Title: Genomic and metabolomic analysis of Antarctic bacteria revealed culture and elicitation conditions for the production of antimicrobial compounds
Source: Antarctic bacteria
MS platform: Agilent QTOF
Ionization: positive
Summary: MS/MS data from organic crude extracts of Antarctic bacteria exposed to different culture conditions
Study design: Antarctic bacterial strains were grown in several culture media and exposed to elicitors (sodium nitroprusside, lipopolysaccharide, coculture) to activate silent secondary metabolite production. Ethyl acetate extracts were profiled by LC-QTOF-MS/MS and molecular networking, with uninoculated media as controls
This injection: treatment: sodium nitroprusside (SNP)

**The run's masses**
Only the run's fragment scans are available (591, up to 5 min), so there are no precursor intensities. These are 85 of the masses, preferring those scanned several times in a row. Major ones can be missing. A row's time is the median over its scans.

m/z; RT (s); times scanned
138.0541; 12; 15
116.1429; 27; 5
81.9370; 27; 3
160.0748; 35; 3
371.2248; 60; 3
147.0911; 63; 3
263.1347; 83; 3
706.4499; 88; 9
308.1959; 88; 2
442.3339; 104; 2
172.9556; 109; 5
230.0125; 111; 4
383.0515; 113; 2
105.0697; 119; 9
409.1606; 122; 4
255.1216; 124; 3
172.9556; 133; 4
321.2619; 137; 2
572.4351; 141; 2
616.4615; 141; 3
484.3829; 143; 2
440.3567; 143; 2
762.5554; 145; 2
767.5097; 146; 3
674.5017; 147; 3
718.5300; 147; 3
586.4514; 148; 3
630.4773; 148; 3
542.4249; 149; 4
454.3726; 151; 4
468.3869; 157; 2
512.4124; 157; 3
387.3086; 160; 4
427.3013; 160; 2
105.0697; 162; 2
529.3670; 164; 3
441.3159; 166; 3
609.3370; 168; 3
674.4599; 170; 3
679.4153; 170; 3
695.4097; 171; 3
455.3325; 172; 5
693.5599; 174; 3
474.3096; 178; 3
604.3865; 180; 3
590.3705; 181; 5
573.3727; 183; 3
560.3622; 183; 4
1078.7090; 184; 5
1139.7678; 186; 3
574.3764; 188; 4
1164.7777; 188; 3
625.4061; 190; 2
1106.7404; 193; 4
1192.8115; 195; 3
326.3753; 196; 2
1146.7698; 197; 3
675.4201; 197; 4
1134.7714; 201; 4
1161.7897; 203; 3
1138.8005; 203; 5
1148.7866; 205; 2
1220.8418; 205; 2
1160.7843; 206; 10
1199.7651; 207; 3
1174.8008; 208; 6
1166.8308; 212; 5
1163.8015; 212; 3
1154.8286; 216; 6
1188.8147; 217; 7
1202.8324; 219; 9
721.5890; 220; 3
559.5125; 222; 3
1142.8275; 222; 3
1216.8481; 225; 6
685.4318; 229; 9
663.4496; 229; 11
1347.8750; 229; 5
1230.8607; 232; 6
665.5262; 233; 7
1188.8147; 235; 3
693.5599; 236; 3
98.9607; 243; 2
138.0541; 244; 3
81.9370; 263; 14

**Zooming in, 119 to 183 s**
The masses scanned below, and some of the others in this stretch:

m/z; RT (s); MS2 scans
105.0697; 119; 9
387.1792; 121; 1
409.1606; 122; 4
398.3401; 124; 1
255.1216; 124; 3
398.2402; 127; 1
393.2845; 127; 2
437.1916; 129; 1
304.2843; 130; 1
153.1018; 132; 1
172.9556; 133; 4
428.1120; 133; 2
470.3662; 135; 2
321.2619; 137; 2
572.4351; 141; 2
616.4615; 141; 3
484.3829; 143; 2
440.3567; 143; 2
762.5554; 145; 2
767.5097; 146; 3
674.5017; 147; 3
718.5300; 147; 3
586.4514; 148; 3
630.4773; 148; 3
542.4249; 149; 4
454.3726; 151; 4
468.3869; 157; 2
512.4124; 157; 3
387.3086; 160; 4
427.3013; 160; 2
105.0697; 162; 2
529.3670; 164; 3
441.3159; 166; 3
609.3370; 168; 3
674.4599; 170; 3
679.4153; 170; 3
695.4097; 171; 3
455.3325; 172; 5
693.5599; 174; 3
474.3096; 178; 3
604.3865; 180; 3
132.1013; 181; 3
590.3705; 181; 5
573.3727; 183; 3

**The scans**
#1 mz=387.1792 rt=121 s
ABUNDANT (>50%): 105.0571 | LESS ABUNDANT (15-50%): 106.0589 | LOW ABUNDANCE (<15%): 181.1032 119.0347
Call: Best ion formula, uncertain: C22H27O6+. This scan alone may not settle the call. Some main peaks are unassigned, so the spectrum may be mixed.

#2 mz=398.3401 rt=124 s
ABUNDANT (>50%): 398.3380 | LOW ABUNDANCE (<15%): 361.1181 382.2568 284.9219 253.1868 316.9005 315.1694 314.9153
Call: Composition C27H44NO+; not identified further. This scan alone may not settle the call.

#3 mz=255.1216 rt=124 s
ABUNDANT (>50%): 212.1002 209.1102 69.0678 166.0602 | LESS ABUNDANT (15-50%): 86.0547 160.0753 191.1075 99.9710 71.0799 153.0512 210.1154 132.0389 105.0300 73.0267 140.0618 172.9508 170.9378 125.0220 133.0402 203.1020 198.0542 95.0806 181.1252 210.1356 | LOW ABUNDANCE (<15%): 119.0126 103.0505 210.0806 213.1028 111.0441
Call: Best ion formula, uncertain: C13H19O5+. This scan alone may not settle the call. Some main peaks are unassigned, so the spectrum may be mixed.

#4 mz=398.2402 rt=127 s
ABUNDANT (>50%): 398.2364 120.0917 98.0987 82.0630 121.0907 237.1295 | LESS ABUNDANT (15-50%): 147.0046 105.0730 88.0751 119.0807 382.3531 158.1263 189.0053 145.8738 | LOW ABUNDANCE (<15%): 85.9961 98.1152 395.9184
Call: Composition C21H33N3NaO3+; not identified further. This ion alone may not settle the call.

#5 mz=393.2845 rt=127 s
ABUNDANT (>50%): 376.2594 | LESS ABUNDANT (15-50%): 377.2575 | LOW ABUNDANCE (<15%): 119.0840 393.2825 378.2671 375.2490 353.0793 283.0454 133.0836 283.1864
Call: Best ion formula, uncertain: C21H37N4O3+. Confidence 0.60.
Ranked candidates for C21H33N3O3 [M+NH4]+:
  CC(C)(C)C(=O)Nc1cc(NC(=O)C(C)(C)C)cc(NC(=O)C(C)(C)C)c1 (46%)
  none of these (54%)
Peak assignments:
  119.0840 C9H11+
  376.2594 C21H34N3O3+ (NH3 lost)
  393.2825 precursor

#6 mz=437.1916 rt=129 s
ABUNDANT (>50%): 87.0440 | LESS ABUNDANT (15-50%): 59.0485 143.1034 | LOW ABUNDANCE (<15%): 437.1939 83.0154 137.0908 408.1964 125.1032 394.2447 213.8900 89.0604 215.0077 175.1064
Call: Likely formula C24H30O6 ([M+Na]+, ion C24H30NaO6+). This ion alone may not settle the call. Confidence 0.70.
Peak assignments:
  59.0485 C3H7O+
  87.0440 C4H7O2+
  437.1939 precursor

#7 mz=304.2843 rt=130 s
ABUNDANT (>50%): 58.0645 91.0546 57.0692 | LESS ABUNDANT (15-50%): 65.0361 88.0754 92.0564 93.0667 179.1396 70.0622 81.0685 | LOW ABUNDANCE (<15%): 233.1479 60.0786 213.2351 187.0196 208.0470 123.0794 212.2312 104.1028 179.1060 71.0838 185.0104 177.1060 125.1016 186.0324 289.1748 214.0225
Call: Best ion formula, uncertain: C17H38NO3+. Confidence 0.63.
Peak assignments:
  57.0692 C4H9+
  58.0645 C3H8N+
  71.0838 C5H11+
  81.0685 C6H9+
  88.0754 C4H10NO+
  91.0546 C7H7+
  123.0794 C8H11O+

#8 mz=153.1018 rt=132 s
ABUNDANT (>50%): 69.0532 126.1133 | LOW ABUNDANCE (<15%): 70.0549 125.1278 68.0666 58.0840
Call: Best ion formula, uncertain: C8H13N2O+. Some main peaks are unassigned, so the spectrum may be mixed.

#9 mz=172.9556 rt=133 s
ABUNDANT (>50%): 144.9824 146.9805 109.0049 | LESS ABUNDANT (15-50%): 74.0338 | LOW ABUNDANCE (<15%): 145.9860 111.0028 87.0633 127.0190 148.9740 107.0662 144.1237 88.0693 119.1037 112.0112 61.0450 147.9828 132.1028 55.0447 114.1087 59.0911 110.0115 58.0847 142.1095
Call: Reads as inorganic or metal-containing ion. Confidence 0.80.

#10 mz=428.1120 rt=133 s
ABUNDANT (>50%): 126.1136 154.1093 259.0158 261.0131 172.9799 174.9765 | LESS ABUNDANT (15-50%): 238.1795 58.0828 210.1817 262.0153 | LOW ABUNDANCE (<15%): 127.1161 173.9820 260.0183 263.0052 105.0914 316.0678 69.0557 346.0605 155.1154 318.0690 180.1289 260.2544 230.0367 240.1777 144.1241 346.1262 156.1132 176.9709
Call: Likely formula C19H23Cl2N3O4 ([M+H]+, ion C19H24Cl2N3O4+). Confidence 0.81. Likely class: Benzene and substituted derivatives. This scan alone may not settle the call.
Peak assignments:
  105.0914 C5H13O2+
  346.0605 C15H18Cl2NO4+ (C4H6N2 lost)

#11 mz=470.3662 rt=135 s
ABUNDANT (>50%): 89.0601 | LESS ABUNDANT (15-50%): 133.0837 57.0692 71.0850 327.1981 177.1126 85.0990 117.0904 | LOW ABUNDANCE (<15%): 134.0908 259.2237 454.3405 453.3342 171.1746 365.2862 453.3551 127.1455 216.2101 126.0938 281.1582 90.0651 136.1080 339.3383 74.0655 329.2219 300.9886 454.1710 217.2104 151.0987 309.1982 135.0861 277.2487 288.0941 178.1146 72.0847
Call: [M+NH4]+ of C23H48O8; a weak lead is CCCCCCCCCOCCOCCOCCOCCOCCOCCOCCO or something close to it. Confidence 0.51.
Ranked candidates for C23H48O8 [M+NH4]+:
  CCCCCCCCCOCCOCCOCCOCCOCCOCCOCCO (39%)
  none of these (61%)
Peak assignments:
  57.0692 C4H9+
  71.0850 C5H11+
  89.0601 C4H9O2+
  117.0904 C6H13O2+
  171.1746 C11H23O+
  177.1126 C8H17O4+
  327.1981 C14H31O8+ (C9H21N lost)
  365.2862 C19H41O6+ (C4H11NO2 lost)
  454.3405 C22H48NO8+ (CH4 lost)

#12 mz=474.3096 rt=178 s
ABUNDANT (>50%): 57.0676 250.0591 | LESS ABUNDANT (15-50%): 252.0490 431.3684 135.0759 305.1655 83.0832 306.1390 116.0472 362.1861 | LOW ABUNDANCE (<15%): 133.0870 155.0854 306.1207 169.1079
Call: Best ion formula, uncertain: C28H45NO3P+. This scan alone may not settle the call. Some main peaks are unassigned, so the spectrum may be mixed.

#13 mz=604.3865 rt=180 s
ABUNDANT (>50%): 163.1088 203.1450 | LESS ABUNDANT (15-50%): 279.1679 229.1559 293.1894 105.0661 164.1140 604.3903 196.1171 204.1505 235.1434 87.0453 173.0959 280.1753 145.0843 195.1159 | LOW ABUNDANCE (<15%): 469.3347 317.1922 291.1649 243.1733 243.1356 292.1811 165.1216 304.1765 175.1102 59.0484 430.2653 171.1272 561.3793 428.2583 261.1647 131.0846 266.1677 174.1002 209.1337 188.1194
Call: Precursor loses HNCO to 561.3793. By mass alone: 165.1216 C6H17N2O3+, 87.0453 C4H7O2+, 59.0484 C3H7O+.

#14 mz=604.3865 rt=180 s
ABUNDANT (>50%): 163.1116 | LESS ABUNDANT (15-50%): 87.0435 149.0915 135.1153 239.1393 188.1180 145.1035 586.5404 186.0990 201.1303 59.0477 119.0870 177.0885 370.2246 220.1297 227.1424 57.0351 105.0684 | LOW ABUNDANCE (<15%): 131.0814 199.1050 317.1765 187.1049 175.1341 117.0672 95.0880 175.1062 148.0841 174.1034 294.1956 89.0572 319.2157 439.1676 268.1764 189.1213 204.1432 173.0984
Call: By mass alone: 87.0435 C4H7O2+, 59.0477 C3H7O+.

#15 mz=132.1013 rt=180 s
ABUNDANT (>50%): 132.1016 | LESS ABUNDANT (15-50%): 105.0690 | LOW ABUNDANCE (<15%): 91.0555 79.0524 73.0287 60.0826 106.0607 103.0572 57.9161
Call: Composition C6H14NO2+; not identified further. This scan alone may not settle the call.

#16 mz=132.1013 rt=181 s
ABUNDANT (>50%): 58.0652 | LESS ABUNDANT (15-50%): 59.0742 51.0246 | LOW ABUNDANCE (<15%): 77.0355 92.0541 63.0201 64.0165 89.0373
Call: Likely formula C6H13NO2 ([M+H]+, ion C6H14NO2+). Confidence 0.72.
Ranked candidates:
  Alanine betaine, CC(C(=O)[O-])[N+](C)(C)C as [M+H]+ (29%)
  (2-methoxy-2-oxoethyl)-trimethylazanium, COC(=O)C[N+](C)(C)C as [M]+ (7%)
  Beta-alanine betaine, C[N+](C)(C)CCC(=O)[O-] as [M+H]+ (4%)
  (3-hydroxy-2-oxopropyl)-trimethylazanium, C[N+](C)(C)CC(=O)CO as [M]+ (4%)
  none of these (56%)
Peak assignments:
  58.0652 C3H8N+ (C3H6O2 lost)

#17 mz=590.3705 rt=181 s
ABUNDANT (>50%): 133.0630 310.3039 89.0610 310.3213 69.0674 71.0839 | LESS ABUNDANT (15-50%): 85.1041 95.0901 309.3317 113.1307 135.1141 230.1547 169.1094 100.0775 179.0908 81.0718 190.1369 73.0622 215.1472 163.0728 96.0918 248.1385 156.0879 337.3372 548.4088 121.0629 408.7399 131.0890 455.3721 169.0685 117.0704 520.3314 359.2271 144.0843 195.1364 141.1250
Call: By mass alone: 117.0704 C9H9+, 113.1307 C8H17+, 89.0610 C4H9O2+, 71.0839 C5H11+. Commonly read as 89.0610 (polyethylene glycol unit), though other structures fit.

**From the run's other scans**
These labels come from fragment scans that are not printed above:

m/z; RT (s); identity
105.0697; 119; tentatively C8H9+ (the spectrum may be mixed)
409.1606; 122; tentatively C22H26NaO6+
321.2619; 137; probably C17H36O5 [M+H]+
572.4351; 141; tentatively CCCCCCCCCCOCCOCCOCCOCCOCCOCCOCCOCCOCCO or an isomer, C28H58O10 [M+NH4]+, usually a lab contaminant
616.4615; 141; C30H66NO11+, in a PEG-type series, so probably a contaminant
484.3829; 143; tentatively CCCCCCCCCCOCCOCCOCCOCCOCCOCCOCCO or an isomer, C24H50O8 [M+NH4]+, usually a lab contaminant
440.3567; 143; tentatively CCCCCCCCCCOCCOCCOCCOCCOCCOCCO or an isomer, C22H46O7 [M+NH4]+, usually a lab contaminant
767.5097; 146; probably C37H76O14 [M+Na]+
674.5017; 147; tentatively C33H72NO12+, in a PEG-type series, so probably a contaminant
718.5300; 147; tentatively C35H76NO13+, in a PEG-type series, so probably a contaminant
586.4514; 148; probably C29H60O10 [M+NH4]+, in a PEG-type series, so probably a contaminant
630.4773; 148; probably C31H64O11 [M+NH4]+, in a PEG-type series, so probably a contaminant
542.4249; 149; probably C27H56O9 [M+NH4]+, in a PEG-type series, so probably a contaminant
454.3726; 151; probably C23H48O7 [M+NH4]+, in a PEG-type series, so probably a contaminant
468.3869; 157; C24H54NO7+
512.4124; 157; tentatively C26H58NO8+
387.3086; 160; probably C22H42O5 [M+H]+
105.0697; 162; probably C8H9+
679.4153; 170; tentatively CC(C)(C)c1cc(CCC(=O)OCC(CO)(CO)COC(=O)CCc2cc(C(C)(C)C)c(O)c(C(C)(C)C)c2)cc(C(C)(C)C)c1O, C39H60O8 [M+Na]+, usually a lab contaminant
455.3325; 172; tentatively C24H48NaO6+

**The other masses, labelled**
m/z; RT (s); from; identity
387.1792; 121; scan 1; tentatively C22H27O6+ (the spectrum may be mixed)
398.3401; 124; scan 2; probably C27H44NO+
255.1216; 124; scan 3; tentatively C13H19O5+ (the spectrum may be mixed)
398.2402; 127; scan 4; probably C21H33N3NaO3+
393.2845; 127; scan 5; tentatively C21H37N4O3+
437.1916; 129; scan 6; probably C24H30O6 [M+Na]+
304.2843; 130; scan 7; tentatively C17H38NO3+
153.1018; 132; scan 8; tentatively C8H13N2O+ (the spectrum may be mixed)
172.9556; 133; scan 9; probably an inorganic or metal-containing ion
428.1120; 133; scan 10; probably C19H23Cl2N3O4 [M+H]+
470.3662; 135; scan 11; tentatively CCCCCCCCCOCCOCCOCCOCCOCCOCCOCCO or an isomer, C23H48O8 [M+NH4]+, usually a lab contaminant
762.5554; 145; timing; probably [M+NH4]+ of the molecule that gives 767.5097 (C37H76O14)
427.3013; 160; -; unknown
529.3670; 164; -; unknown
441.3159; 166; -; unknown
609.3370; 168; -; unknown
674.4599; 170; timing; probably [M+NH4]+ of the molecule that gives 679.4153 (C39H60O8), usually a lab contaminant
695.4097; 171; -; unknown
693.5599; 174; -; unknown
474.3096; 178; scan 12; tentatively C28H45NO3P+ (the spectrum may be mixed)
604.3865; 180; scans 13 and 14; unknown
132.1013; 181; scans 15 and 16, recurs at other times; probably C6H13NO2 [M+H]+ (perhaps background, or a peak's tail)
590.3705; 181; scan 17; unknown
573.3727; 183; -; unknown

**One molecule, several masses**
- At 146 s, 2 masses probably come from one molecule, C37H76O14: 767.5097 [M+Na]+ and 762.5554 [M+NH4]+.
- At 170 s, 2 masses probably come from one molecule, tentatively CC(C)(C)c1cc(CCC(=O)OCC(CO)(CO)COC(=O)CCc2cc(C(C)(C)C)c(O)c(C(C)(C)C)c2)cc(C(C)(C)C)c1O (C39H60O8), usually a lab contaminant: 679.4153 [M+Na]+ and 674.4599 [M+NH4]+.